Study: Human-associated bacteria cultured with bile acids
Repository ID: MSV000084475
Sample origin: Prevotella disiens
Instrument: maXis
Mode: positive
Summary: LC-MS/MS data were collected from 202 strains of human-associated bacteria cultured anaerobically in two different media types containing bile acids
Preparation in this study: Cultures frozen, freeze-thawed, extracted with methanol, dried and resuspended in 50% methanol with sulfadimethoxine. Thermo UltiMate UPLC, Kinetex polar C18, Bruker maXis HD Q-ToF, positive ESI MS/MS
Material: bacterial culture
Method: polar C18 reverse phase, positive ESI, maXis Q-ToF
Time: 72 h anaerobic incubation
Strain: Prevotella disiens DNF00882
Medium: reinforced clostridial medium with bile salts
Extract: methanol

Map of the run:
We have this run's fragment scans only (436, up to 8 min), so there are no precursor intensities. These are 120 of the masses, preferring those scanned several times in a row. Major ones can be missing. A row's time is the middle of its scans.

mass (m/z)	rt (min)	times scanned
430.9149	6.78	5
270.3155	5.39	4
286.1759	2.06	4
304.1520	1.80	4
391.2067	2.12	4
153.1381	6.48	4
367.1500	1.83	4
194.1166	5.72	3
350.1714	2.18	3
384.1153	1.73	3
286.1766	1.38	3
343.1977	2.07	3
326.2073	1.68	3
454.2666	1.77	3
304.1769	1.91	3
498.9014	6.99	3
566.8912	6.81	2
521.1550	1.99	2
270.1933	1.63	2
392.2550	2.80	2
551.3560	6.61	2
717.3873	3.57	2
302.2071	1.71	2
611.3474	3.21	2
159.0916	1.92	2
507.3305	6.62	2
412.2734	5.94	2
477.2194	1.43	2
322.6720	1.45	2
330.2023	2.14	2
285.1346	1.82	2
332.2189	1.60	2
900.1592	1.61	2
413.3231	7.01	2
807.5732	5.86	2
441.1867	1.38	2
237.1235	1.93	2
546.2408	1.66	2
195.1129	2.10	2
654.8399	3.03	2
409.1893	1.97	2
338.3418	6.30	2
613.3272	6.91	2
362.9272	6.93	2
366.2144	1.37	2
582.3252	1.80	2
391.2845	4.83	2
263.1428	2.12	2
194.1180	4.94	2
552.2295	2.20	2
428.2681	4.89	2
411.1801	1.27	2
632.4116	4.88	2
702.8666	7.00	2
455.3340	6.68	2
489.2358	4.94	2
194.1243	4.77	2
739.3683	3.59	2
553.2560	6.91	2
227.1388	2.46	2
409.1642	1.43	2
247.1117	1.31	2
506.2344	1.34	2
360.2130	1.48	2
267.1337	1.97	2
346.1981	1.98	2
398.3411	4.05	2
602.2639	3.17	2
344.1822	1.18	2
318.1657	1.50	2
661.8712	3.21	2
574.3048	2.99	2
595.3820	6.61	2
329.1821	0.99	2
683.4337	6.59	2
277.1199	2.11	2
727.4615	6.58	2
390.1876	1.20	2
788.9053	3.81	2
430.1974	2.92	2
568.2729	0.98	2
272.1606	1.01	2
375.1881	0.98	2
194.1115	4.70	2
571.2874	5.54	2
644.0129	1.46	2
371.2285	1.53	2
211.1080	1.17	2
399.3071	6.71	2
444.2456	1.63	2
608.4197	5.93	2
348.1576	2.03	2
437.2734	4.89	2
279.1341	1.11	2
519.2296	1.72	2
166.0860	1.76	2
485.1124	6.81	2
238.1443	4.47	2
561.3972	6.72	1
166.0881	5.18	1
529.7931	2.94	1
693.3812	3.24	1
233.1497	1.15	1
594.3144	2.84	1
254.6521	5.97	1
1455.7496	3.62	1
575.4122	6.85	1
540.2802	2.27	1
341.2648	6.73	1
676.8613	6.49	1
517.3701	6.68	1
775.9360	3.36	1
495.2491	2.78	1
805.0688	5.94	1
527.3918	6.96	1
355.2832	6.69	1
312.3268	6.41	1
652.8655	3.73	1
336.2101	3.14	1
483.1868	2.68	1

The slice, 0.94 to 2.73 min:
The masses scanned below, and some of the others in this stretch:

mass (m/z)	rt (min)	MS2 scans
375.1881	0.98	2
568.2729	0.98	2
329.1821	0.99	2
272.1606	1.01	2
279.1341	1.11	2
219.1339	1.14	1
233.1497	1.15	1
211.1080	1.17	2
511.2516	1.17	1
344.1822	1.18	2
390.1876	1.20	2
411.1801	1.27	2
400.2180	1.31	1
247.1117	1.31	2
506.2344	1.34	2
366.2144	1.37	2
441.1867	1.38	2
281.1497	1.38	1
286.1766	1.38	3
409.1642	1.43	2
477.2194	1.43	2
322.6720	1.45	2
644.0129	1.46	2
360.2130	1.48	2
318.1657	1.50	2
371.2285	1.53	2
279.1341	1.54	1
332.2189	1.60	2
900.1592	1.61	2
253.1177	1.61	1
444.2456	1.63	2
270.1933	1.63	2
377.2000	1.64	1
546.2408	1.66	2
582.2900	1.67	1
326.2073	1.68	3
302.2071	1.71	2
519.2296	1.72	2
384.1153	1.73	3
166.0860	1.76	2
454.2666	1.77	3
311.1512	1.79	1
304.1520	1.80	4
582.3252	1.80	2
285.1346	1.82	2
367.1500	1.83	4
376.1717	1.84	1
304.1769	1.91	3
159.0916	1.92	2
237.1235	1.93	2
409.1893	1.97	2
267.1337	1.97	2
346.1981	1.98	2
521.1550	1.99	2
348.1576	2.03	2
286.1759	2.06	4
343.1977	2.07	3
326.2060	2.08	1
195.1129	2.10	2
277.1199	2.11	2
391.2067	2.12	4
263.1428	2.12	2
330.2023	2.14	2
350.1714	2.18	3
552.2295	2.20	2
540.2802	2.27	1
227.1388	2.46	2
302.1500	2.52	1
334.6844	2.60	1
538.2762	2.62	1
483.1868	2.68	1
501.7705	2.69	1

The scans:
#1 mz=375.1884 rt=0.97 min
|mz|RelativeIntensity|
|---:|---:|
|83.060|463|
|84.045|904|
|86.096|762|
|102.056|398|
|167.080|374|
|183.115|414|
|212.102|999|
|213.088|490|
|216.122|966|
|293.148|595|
C15H27N4O7+; most likely C15H26N4O7 as [M+H]+. No structure assigned.
Ranked candidates for C15H26N4O7 [M+H]+:
  Gln-Glu-Val, CC(C)C(NC(=O)C(CCC(=O)O)NC(=O)C(N)CCC(N)=O)C(=O)O (9%)
  Glu-Gln-Val, CC(C)C(NC(=O)C(CCC(N)=O)NC(=O)C(N)CCC(=O)O)C(=O)O (4%)
  other (87%)
Annotated peaks:
  83.060: C4H7N2+
  84.045: C4H6NO+
  86.096: C5H12N+
  102.056: C4H8NO2+
  167.080: C8H11N2O2+
  212.102: C9H14N3O3+ (C6H13NO4 lost)
  213.088: C12H11N3O+•
  216.122: C10H18NO4+ (C5H9N3O3 lost)

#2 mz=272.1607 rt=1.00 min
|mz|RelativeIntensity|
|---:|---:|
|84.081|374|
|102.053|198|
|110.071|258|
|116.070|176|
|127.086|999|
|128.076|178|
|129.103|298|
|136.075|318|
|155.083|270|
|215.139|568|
C12H22N3O4+; most likely C12H21N3O4 as [M+H]+. No structure assigned.
Ranked candidates for C12H21N3O4 [M+H]+:
  Pro-Gly-Val, CC(C)C(NC(=O)CNC(=O)C1CCCN1)C(=O)O (21%)
  other (79%)
Annotated peaks:
  84.081: C5H10N+ (C7H12N2O4 lost)
  110.071: C5H8N3+ (C7H14O4 lost)
  116.070: C5H10NO2+ (C7H12N2O2 lost)
  127.086: C6H11N2O+ (C6H11NO3 lost)
  129.103: C6H13N2O+ (C6H9NO3 lost)
  136.075: C8H10NO+ (C4H12N2O3 lost)
  215.139: C10H19N2O3+ (C2H3NO lost)

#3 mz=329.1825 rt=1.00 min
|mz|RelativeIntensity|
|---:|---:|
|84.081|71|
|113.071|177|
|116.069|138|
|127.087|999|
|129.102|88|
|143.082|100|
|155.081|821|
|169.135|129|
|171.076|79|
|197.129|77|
C14H25N4O5+; most likely C14H24N4O5 as [M+H]+. No structure assigned. Class: Polypeptides.
Ranked candidates for C14H24N4O5 [M+H]+:
  CC(C)C(NC(=O)C1CCCN1C(=O)CN)C(=O)NCC(=O)O (in silico) (13%)
  other (87%)
Annotated peaks:
  84.081: C5H10N+
  113.071: C5H9N2O+
  127.087: C6H11N2O+
  129.102: C6H13N2O+
  143.082: C6H11N2O2+ (C8H14N2O3 lost)
  155.081: C7H11N2O2+ (C7H14N2O3 lost)
  171.076: C7H11N2O3+ (C7H14N2O2 lost)
  197.129: C10H17N2O2+ (C4H8N2O3 lost)

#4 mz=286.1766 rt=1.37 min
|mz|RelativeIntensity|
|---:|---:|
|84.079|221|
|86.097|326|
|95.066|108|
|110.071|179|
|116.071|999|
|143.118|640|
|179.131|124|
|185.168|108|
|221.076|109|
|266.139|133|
C13H24N3O4+; most likely C13H23N3O4 as [M+H]+. No structure assigned. Class: Carboxylic acids and derivatives.
Ranked candidates for C13H23N3O4 [M+H]+:
  Gly-Leu-Pro, CC(C)CC(NC(=O)CN)C(=O)N1CCCC1C(=O)O (14%)
  CC(C)CC(N)C(=O)NCC(=O)N1CCCC1C(=O)O (13%)
  Gly-Ile-Pro, CCC(C)C(NC(=O)CN)C(=O)N1CCCC1C(=O)O (12%)
  Ile-Gly-Pro, CCC(C)C(N)C(=O)NCC(=O)N1CCCC1C(=O)O (10%)
  Val-Ala-Pro, CC(NC(=O)C(N)C(C)C)C(=O)N1CCCC1C(=O)O (6%)
  other (45%)
Annotated peaks:
  86.097: C5H12N+
  110.071: C5H8N3+ (C8H16O4 lost)
  116.071: C5H10NO2+ (C8H14N2O2 lost)
  143.118: C7H15N2O+ (C6H9NO3 lost)
  179.131: C11H17NO+•

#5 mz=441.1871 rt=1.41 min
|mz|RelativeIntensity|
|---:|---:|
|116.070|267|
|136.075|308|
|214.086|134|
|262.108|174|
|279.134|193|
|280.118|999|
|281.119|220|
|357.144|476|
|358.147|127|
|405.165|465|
C20H29N2O9+; most likely C20H28N2O9 as [M+H]+. No structure assigned. Class: Carboxylic acids and derivatives.
Ranked candidates for C20H28N2O9 [M+H]+:
  O=C(CNC(Cc1ccc(O)cc1)C(=O)N1CCCC1C(=O)O)C(O)C(O)C(O)CO (in silico) (7%)
  O=C(O)C1CCCN1C(=O)C(Cc1ccc(O)cc1)NCC1(O)OC(CO)C(O)C1O (in silico) (6%)
  other (87%)
Annotated peaks:
  116.070: C5H10NO2+
  136.075: C8H10NO+
  214.086: C13H12NO2+
  262.108: C14H16NO4+ (C6H13NO5 lost)
  279.134: C14H19N2O4+ (C6H10O5 lost)
  280.118: C14H18NO5+ (C6H11NO4 lost)
  357.144: C19H21N2O5+
  405.165: C20H25N2O7+ (2 H2O lost)

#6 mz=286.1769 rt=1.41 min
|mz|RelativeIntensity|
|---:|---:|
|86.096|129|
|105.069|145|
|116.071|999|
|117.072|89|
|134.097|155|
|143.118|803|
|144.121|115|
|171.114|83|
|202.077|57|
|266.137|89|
C13H24N3O4+; most likely C13H23N3O4 as [M+H]+. No structure assigned. Class: Carboxylic acids and derivatives.
Ranked candidates for C13H23N3O4 [M+H]+:
  Gly-Leu-Pro, CC(C)CC(NC(=O)CN)C(=O)N1CCCC1C(=O)O (26%)
  Gly-Ile-Pro, CCC(C)C(NC(=O)CN)C(=O)N1CCCC1C(=O)O (11%)
  CC(C)CC(N)C(=O)NCC(=O)N1CCCC1C(=O)O (5%)
  other (58%)
Annotated peaks:
  86.096: C5H12N+
  105.069: C8H9+ (C5H15N3O4 lost)
  116.071: C5H10NO2+ (C8H14N2O2 lost)
  134.097: C9H12N+ (C4H12N2O4 lost)
  143.118: C7H15N2O+ (C6H9NO3 lost)

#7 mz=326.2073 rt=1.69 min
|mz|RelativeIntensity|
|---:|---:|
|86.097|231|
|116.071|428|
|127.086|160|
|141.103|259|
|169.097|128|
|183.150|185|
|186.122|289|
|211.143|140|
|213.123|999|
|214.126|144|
C16H28N3O4+; most likely C16H27N3O4 as [M+H]+. No structure assigned.
Ranked candidates for C16H27N3O4 [M+H]+:
  Ile-Pro-Pro, CCC(C)C(N)C(=O)N1CCCC1C(=O)N1CCCC1C(=O)O (28%)
  Leu-Pro-Pro, CC(C)CC(N)C(=O)N1CCCC1C(=O)N1CCCC1C(=O)O (21%)
  other (51%)
Annotated peaks:
  86.097: C5H12N+
  116.071: C5H10NO2+
  127.086: C6H11N2O+ (C10H17NO3 lost)
  169.097: C8H13N2O2+ (C8H15NO2 lost)
  183.150: C10H19N2O+ (C6H9NO3 lost)
  211.143: C11H19N2O2+ (C5H9NO2 lost)
  213.123: C10H17N2O3+ (C6H11NO lost)

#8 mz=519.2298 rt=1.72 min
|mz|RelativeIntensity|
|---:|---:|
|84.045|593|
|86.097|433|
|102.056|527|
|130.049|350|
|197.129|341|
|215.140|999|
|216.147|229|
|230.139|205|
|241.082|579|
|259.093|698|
C21H35N4O11+; most likely C21H34N4O11 as [M+H]+. No structure assigned. Class: Polypeptides.
Ranked candidates for C21H34N4O11 [M+H]+:
  CC(C)CC(NC(=O)C(N)CCC(=O)O)C(=O)NC(CCC(=O)O)C(=O)NC(CCC(=O)O)C(=O)O (in silico) (9%)
  CCC(C)C(NC(=O)C(N)CCC(=O)O)C(=O)NC(CCC(=O)O)C(=O)NC(CCC(=O)O)C(=O)O (in silico) (4%)
  other (87%)
Annotated peaks:
  84.045: C4H6NO+
  86.097: C5H12N+
  102.056: C4H8NO2+
  197.129: C10H17N2O2+
  215.140: C10H19N2O3+
  230.139: C11H20NO4+
  241.082: C10H13N2O5+
  259.093: C10H15N2O6+

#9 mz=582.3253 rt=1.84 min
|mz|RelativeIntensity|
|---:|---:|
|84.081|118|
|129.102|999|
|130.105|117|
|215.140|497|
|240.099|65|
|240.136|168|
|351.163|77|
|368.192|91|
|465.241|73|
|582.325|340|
C26H44N7O8+; most likely C26H43N7O8 as [M+H]+. No structure assigned. Class: Polypeptides.
Annotated peaks:
  84.081: C5H10N+
  129.102: C6H13N2O+
  351.163: C11H23N6O7+
  368.192: C16H26N5O5+
  582.325: C26H44N7O8+ (precursor)

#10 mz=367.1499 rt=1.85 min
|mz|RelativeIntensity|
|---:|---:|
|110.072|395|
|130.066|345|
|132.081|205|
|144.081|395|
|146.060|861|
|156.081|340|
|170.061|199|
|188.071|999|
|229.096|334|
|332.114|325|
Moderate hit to 1-beta-D-Glucopyranosyl-L-tryptophan, NC(Cc1cn(C2OC(CO)C(O)C(O)C2O)c2ccccc12)C(=O)O; C17H22N2O7 as [M+H]+. The formula is firmer than the structure. Compound class: Nucleosides, nucleotides, and analogues > Nucleoside and nucleotide analogues.
Annotated peaks:
  130.066: C9H8N+
  132.081: C9H10N+
  144.081: C10H10N+
  146.060: C9H8NO+
  156.081: C11H10N+
  188.071: C11H10NO2+ (C6H13NO5 lost)
  229.096: C13H13N2O2+ (C4H10O5 lost)
  332.114: C17H18NO6+ (H2O + NH3 lost)

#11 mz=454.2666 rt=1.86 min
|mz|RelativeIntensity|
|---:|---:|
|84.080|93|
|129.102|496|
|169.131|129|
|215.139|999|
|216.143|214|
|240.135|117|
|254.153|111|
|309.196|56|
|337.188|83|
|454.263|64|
C21H36N5O6+; most likely C21H35N5O6 as [M+H]+. No structure assigned.
Ranked candidates for C21H35N5O6 [M+H]+:
  CC(C)C(NC(=O)C1CCCN1C(=O)C(CCCCN)NC(=O)C1CCC(=O)N1)C(=O)O (in silico) (22%)
  other (78%)
Annotated peaks:
  84.080: C5H10N+
  129.102: C6H13N2O+
  215.139: C10H19N2O3+
  240.135: C11H18N3O3+
  309.196: C20H25N2O+
  337.188: C16H25N4O4+ (C5H11NO2 lost)
  454.263: C21H36N5O6+ (precursor)

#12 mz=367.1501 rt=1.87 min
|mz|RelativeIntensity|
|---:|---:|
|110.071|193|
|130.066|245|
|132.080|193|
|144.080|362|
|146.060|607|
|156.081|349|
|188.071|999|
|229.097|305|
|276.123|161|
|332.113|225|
Formula C17H22N2O7, ion [M+H]+. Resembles 1-beta-D-Glucopyranosyl-L-tryptophan (NC(Cc1cn(C2OC(CO)C(O)C(O)C2O)c2ccccc12)C(=O)O) but not peak for peak; possibly an isomer.
Annotated peaks:
  130.066: C9H8N+
  132.080: C9H10N+
  144.080: C10H10N+
  146.060: C9H8NO+
  156.081: C11H10N+
  188.071: C11H10NO2+ (C6H13NO5 lost)
  229.097: C13H13N2O2+ (C4H10O5 lost)
  276.123: C15H18NO4+ (C2H5NO3 lost)
  332.113: C17H18NO6+ (H2O + NH3 lost)

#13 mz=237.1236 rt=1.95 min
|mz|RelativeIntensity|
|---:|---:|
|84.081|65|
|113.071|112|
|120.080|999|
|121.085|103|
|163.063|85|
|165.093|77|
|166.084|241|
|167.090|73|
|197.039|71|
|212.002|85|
C12H17N2O3+; most likely C12H16N2O3 as [M+H]+. No structure assigned. Class: Carboxylic acids and derivatives.
Ranked candidates for C12H16N2O3 [M+H]+:
  beta-Ala-Phe, NCCC(=O)NC(Cc1ccccc1)C(=O)O (19%)
  Ala-phe, CC(N)C(=O)NC(Cc1ccccc1)C(=O)O (17%)
  other (64%)
Annotated peaks:
  84.081: C5H10N+ (C7H7NO3 lost)
  113.071: C5H9N2O+ (C7H8O2 lost)
  120.080: C8H10N+ (C4H7NO3 lost)

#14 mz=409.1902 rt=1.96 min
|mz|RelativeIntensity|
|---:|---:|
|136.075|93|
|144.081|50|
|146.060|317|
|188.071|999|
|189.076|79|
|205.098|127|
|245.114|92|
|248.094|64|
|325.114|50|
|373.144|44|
Composition C22H25N4O4+; not identified further. Class: Indoles and derivatives.
Annotated peaks:
  136.075: C8H10NO+
  144.081: C10H10N+
  146.060: C9H8NO+
  188.071: C11H10NO2+

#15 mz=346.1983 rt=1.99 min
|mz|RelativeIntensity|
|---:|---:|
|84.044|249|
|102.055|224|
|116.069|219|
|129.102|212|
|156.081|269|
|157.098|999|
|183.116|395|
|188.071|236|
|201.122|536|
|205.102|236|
C15H28N3O6+; most likely C15H27N3O6 as [M+H]+. No structure assigned.
Annotated peaks:
  84.044: C4H6NO+
  102.055: C4H8NO2+
  129.102: C6H13N2O+
  156.081: C11H10N+
  157.098: C7H13N2O2+ (C8H15NO4 lost)
  183.116: C14H15+
  188.071: C11H10NO2+
  201.122: C9H17N2O3+ (C6H11NO3 lost)

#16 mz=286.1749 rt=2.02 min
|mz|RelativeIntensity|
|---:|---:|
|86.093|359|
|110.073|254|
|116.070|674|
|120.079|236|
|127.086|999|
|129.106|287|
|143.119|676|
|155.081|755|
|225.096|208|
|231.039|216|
C13H24N3O4+; most likely C13H23N3O4 as [M+H]+. No structure assigned. This scan alone may not settle the call.
Ranked candidates for C13H23N3O4 [M+H]+:
  Gly-Pro-Ile, CCC(C)C(NC(=O)C1CCCN1C(=O)CN)C(=O)O (18%)
  Gly-Pro-Leu, CC(C)CC(NC(=O)C1CCCN1C(=O)CN)C(=O)O (14%)
  other (68%)
Annotated peaks:
  116.070: C5H10NO2+ (C8H14N2O2 lost)
  127.086: C6H11N2O+ (C7H13NO3 lost)
  143.119: C7H15N2O+ (C6H9NO3 lost)
  155.081: C7H11N2O2+ (C6H13NO2 lost)

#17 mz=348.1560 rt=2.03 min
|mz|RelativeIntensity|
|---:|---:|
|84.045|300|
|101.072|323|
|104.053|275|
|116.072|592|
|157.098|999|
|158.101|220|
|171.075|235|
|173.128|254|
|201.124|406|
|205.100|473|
C17H22N3O5+; most likely C17H21N3O5 as [M+H]+. No structure assigned. This scan alone may not settle the call.
Annotated peaks:
  84.045: C4H6NO+
  101.072: C4H9N2O+
  157.098: C7H13N2O2+ (C10H9NO3 lost)
  171.075: C7H11N2O3+ (C10H11NO2 lost)
  173.128: C8H17N2O2+ (C9H5NO3 lost)
  201.124: C9H17N2O3+ (C8H5NO2 lost)
  205.100: C16H13+

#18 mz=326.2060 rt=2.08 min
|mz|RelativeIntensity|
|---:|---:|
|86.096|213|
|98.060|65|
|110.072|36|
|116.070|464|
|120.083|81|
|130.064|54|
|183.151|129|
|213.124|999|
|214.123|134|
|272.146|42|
Tentatively Ile-Pro-Pro, CCC(C)C(N)C(=O)N1CCCC1C(=O)N1CCCC1C(=O)O or a related isomer (C16H27N3O4, [M+H]+). Class: Polypeptides.
Ranked candidates for C16H27N3O4 [M+H]+:
  Ile-Pro-Pro, CCC(C)C(N)C(=O)N1CCCC1C(=O)N1CCCC1C(=O)O (34%)
  Leu-Pro-Pro, CC(C)CC(N)C(=O)N1CCCC1C(=O)N1CCCC1C(=O)O (30%)
  other (36%)
Annotated peaks:
  86.096: C5H12N+
  98.060: C5H8NO+
  116.070: C5H10NO2+
  130.064: C9H8N+
  213.124: C10H17N2O3+ (C6H11NO lost)
  214.123: C14H16NO+

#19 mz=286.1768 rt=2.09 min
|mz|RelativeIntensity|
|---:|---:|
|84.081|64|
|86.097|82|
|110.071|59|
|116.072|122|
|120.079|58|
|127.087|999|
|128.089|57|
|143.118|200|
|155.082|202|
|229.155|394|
C13H24N3O4+; most likely C13H23N3O4 as [M+H]+. No structure assigned. Class: Polypeptides.
Ranked candidates for C13H23N3O4 [M+H]+:
  Gly-Pro-Ile, CCC(C)C(NC(=O)C1CCCN1C(=O)CN)C(=O)O (15%)
  Gly-Pro-Leu, CC(C)CC(NC(=O)C1CCCN1C(=O)CN)C(=O)O (13%)
  other (72%)
Annotated peaks:
  84.081: C5H10N+
  86.097: C5H12N+
  110.071: C5H8N3+ (C8H16O4 lost)
  127.087: C6H11N2O+ (C7H13NO3 lost)
  143.118: C7H15N2O+ (C6H9NO3 lost)
  155.082: C7H11N2O2+ (C6H13NO2 lost)
  229.155: C11H21N2O3+ (C2H3NO lost)

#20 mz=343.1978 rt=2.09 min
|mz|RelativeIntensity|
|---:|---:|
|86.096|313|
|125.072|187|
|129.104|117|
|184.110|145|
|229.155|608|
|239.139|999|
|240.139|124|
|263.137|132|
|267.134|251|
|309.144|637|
C15H27N4O5+; most likely C15H26N4O5 as [M+H]+. No structure assigned.
Annotated peaks:
  86.096: C5H12N+
  229.155: C11H21N2O3+ (C4H6N2O2 lost)
  239.139: C12H19N2O3+ (C3H8N2O2 lost)
  267.134: C13H19N2O4+ (C2H8N2O lost)

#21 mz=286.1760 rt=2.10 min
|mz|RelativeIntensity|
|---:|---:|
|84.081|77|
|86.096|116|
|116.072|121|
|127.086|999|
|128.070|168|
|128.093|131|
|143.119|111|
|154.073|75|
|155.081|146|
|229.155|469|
C13H24N3O4+; most likely C13H23N3O4 as [M+H]+. No structure assigned. Class: Polypeptides.
Ranked candidates for C13H23N3O4 [M+H]+:
  Gly-Pro-Ile, CCC(C)C(NC(=O)C1CCCN1C(=O)CN)C(=O)O (15%)
  Gly-Pro-Leu, CC(C)CC(NC(=O)C1CCCN1C(=O)CN)C(=O)O (13%)
  other (72%)
Annotated peaks:
  84.081: C5H10N+
  86.096: C5H12N+
  127.086: C6H11N2O+ (C7H13NO3 lost)
  128.070: C6H10NO2+ (C7H14N2O2 lost)
  155.081: C7H11N2O2+ (C6H13NO2 lost)
  229.155: C11H21N2O3+ (C2H3NO lost)

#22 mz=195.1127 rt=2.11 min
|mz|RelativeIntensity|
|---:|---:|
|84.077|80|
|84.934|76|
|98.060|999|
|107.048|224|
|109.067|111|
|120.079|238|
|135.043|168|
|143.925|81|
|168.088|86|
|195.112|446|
Best ion formula, uncertain: C10H15N2O2+.
Annotated peaks:
  98.060: C5H8NO+ (C5H7NO lost)
  107.048: C7H7O+ (C3H8N2O lost)
  135.043: C8H7O2+ (C2H8N2 lost)
  195.112: C10H15N2O2+ (precursor)

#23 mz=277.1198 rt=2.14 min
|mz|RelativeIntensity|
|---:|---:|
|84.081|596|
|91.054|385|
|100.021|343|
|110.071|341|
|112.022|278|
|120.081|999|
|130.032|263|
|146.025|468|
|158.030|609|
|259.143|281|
Best ion formula, uncertain: C14H17N2O4+. This scan alone may not settle the call. Some main peaks are unassigned, so the spectrum may be mixed.

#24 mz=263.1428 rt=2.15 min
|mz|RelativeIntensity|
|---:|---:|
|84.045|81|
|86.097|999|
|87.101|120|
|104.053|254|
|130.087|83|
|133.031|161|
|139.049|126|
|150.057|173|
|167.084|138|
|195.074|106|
C11H23N2O3S+; most likely C11H22N2O3S as [M+H]+. No structure assigned. Class: Carboxylic acids and derivatives.
Ranked candidates for C11H22N2O3S [M+H]+:
  H-Ile-Met-OH, CCC(C)C(N)C(=O)NC(CCSC)C(=O)O (7%)
  Leu-met, CSCCC(NC(=O)C(N)CC(C)C)C(=O)O (5%)
  CCCCC(N)C(=O)NC(CCSC)C(=O)O (3%)
  other (85%)
Annotated peaks:
  84.045: C4H6NO+ (C7H17NO2S lost)
  86.097: C5H12N+ (C6H11NO3S lost)
  104.053: C4H10NS+ (C7H13NO3 lost)
  130.087: C6H12NO2+ (C5H11NOS lost)
  133.031: C5H9O2S+ (C6H14N2O lost)

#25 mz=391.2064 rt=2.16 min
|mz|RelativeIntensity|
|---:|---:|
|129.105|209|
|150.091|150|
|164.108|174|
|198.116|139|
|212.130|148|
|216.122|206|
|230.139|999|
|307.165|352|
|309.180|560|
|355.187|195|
C17H31N2O8+; most likely C17H30N2O8 as [M+H]+. No structure assigned. This scan alone may not settle the call.
Annotated peaks:
  150.091: C9H12NO+
  198.116: C13H14N2+•
  212.130: C14H16N2+•
  216.122: C10H18NO4+ (C7H13NO4 lost)
  230.139: C11H20NO4+ (C6H11NO4 lost)
  307.165: C16H23N2O4+
  309.180: C16H25N2O4+
  355.187: C17H27N2O6+ (2 H2O lost)

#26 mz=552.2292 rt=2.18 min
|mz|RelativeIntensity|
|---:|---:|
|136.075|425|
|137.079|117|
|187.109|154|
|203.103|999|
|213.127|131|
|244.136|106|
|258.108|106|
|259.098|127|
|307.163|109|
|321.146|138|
C24H34N5O10+; most likely C24H33N5O10 as [M+H]+. No structure assigned. This scan alone may not settle the call.
Ranked candidates for C24H33N5O10 [M+H]+:
  CC(NC(=O)C(N)CC(=O)O)C(=O)NC(Cc1ccc(O)cc1)C(=O)N1CCCC1C(=O)NC(CO)C(=O)O (44%)
  other (56%)
Annotated peaks:
  136.075: C8H10NO+
  187.109: C8H15N2O3+
  203.103: C8H15N2O4+
  213.127: C15H17O+
  258.108: C10H16N3O5+
  321.146: C19H19N3O2+•

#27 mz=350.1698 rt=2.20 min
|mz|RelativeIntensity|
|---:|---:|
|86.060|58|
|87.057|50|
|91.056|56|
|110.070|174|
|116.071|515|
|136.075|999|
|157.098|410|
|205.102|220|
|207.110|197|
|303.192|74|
Best ion formula, uncertain: C17H24N3O5+.
Ranked candidates for C17H23N3O5 [M+H]+:
  Ala-Tyr-Pro, CC(N)C(=O)NC(Cc1ccc(O)cc1)C(=O)N1CCCC1C(=O)O (22%)
  Tyr-Ala-Pro, CC(NC(=O)C(N)Cc1ccc(O)cc1)C(=O)N1CCCC1C(=O)O (16%)
  other (62%)
Annotated peaks:
  86.060: C4H8NO+
  116.071: C5H10NO2+
  136.075: C8H10NO+
  157.098: C7H13N2O2+ (C10H11NO3 lost)
  205.102: C16H13+

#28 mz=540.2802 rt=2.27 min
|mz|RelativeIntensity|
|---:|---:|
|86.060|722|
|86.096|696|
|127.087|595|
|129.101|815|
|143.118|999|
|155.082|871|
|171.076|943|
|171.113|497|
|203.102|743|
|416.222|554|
Small ions: 171.076 C7H11N2O3+, 143.118 C7H15N2O+, 127.087 C6H11N2O+, 86.096 C5H12N+, 86.060 C4H8NO+.

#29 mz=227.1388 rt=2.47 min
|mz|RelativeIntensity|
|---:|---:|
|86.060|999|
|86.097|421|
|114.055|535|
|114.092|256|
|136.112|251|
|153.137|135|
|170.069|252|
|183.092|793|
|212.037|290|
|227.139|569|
Likely cyclo(L-Leu-L-4-Hyp), CC(C)CC1NC(=O)C2CC(O)CN2C1=O or a close isomer (C11H18N2O3, [M+H]+).
Ranked candidates for C11H18N2O3 [M+H]+:
  cyclo(L-Leu-L-4-Hyp), CC(C)CC1NC(=O)C2CC(O)CN2C1=O (25%)
  CC(C)CC1NC(=O)C2C(O)CCN2C1=O (13%)
  CCC(C)C1NC(=O)C2CC(O)CN2C1=O (5%)
  other (57%)
Annotated peaks:
  86.060: C4H8NO+ (C7H11NO2 lost)
  86.097: C5H12N+ (C6H7NO3 lost)
  114.055: C5H8NO2+ (C6H11NO lost)
  114.092: C6H12NO+ (C5H7NO2 lost)
  136.112: C9H14N+ (C2H5NO3 lost)
  170.069: C7H10N2O3+•
  227.139: C11H19N2O3+ (precursor)

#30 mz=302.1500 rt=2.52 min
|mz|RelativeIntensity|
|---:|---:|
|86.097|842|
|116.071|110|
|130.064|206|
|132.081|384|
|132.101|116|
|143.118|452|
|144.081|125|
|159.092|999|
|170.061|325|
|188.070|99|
Likely trp-pro, NC(Cc1c[nH]c2ccccc12)C(=O)N1CCCC1C(=O)O or a close isomer (C16H19N3O3, [M+H]+).
Annotated peaks:
  86.097: C5H12N+
  116.071: C5H10NO2+ (C11H10N2O lost)
  130.064: C9H8N+ (C7H12N2O3 lost)
  132.081: C9H10N+ (C7H10N2O3 lost)
  132.101: C6H14NO2+ (C10H6N2O lost)
  143.118: C7H15N2O+ (C9H5NO2 lost)
  144.081: C10H10N+ (C6H10N2O3 lost)
  159.092: C10H11N2+ (C6H9NO3 lost)
  170.061: C11H8NO+ (C5H12N2O2 lost)
  188.070: C11H10NO2+ (C5H10N2O lost)

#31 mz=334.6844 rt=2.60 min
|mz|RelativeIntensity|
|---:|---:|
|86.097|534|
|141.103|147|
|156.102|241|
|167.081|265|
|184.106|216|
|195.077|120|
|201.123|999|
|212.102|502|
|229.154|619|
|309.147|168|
Small ions: 86.097 C5H12N+.

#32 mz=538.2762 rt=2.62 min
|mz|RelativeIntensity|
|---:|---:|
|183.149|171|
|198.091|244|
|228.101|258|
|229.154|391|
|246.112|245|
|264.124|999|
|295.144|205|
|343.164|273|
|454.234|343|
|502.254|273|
Best ion formula, uncertain: C26H40N3O9+.
Ranked candidates for C26H39N3O9 [M+H]+:
  CC(C)CC(NC(=O)C1CCCN1C(=O)C(Cc1ccccc1)NCC(=O)C(O)C(O)C(O)CO)C(=O)O (in silico) (6%)
  CCC(C)C(NC(=O)C1CCCN1C(=O)C(Cc1ccccc1)NCC(=O)C(O)C(O)C(O)CO)C(=O)O (in silico) (6%)
  other (88%)
Annotated peaks:
  183.149: C10H19N2O+
  198.091: C13H12NO+
  228.101: C14H14NO2+
  229.154: C11H21N2O3+
  246.112: C14H16NO3+
  264.124: C14H18NO4+
  295.144: C18H19N2O2+
  343.164: C19H23N2O4+ (C7H17NO5 lost)
  454.234: C25H32N3O5+
  502.254: C26H36N3O7+ (2 H2O lost)

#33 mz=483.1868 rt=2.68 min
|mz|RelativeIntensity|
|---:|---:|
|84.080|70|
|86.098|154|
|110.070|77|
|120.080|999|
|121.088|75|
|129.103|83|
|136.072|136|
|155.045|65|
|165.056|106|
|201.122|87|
Small ions: 155.045 C6H7N2O3+, 129.103 C6H13N2O+, 84.080 C5H10N+.

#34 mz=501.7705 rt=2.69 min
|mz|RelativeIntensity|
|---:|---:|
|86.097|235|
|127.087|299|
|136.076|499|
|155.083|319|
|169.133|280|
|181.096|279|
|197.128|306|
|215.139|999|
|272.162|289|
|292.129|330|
Small ions: 127.087 C6H11N2O+, 86.097 C5H12N+.

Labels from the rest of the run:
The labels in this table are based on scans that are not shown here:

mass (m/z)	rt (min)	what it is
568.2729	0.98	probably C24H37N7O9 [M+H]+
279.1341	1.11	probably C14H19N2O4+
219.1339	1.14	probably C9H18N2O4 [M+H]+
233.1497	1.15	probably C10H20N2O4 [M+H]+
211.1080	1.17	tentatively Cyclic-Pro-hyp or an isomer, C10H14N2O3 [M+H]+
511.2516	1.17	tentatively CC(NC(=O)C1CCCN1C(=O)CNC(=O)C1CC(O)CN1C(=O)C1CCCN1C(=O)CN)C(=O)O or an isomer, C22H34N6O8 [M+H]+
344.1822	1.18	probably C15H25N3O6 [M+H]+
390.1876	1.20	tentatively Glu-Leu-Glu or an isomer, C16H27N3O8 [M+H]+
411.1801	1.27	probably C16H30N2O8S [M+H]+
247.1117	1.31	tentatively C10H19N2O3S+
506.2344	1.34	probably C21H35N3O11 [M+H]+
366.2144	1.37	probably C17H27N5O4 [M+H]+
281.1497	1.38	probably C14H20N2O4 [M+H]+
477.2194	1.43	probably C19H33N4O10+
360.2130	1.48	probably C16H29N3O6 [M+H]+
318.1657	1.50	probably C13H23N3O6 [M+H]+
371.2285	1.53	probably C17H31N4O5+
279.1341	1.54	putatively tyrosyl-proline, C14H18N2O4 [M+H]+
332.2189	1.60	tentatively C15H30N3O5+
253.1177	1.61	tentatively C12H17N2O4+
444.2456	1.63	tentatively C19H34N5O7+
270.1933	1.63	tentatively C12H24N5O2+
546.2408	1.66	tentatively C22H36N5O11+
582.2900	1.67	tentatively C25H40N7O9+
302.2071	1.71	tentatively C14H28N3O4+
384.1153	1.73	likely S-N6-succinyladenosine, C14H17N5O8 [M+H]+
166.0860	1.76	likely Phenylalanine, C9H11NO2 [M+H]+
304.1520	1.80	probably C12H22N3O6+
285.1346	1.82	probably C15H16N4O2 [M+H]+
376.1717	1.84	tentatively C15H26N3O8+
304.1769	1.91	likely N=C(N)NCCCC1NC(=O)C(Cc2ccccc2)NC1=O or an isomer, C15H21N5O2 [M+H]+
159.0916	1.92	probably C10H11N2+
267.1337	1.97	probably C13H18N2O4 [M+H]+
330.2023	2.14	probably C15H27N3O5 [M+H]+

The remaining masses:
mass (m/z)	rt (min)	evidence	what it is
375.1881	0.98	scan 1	probably C15H26N4O7 [M+H]+
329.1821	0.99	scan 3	probably C14H24N4O5 [M+H]+
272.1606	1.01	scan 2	probably C12H21N3O4 [M+H]+
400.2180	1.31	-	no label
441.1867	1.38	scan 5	probably C20H28N2O9 [M+H]+
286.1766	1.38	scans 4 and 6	probably C13H23N3O4 [M+H]+
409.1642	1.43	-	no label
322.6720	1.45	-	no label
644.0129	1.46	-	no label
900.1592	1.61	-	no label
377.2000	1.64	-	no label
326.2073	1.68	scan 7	probably C16H27N3O4 [M+H]+
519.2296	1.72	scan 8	probably C21H34N4O11 [M+H]+
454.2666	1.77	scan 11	probably C21H35N5O6 [M+H]+
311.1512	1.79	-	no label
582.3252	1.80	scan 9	probably C26H43N7O8 [M+H]+
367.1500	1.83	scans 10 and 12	tentatively 1-beta-D-Glucopyranosyl-L-tryptophan or an isomer, C17H22N2O7 [M+H]+
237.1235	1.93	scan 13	probably C12H16N2O3 [M+H]+
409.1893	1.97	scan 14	C22H25N4O4+
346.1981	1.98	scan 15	probably C15H27N3O6 [M+H]+
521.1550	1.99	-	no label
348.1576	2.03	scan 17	probably C17H21N3O5 [M+H]+
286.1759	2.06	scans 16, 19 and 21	probably C13H23N3O4 [M+H]+
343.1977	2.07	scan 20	probably C15H26N4O5 [M+H]+
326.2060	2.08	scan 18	tentatively Ile-Pro-Pro or an isomer, C16H27N3O4 [M+H]+
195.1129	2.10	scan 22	tentatively C10H15N2O2+
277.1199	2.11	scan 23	tentatively C14H17N2O4+ (the spectrum may be mixed)
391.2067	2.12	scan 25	probably C17H30N2O8 [M+H]+
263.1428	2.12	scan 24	probably C11H22N2O3S [M+H]+
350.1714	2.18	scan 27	tentatively C17H24N3O5+
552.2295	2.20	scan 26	probably C24H33N5O10 [M+H]+
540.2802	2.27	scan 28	no label
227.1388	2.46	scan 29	likely cyclo(L-Leu-L-4-Hyp) or an isomer, C11H18N2O3 [M+H]+
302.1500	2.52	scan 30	likely trp-pro or an isomer, C16H19N3O3 [M+H]+
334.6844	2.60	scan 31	no label
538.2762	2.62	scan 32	tentatively C26H40N3O9+
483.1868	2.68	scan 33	no label
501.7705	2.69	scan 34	no label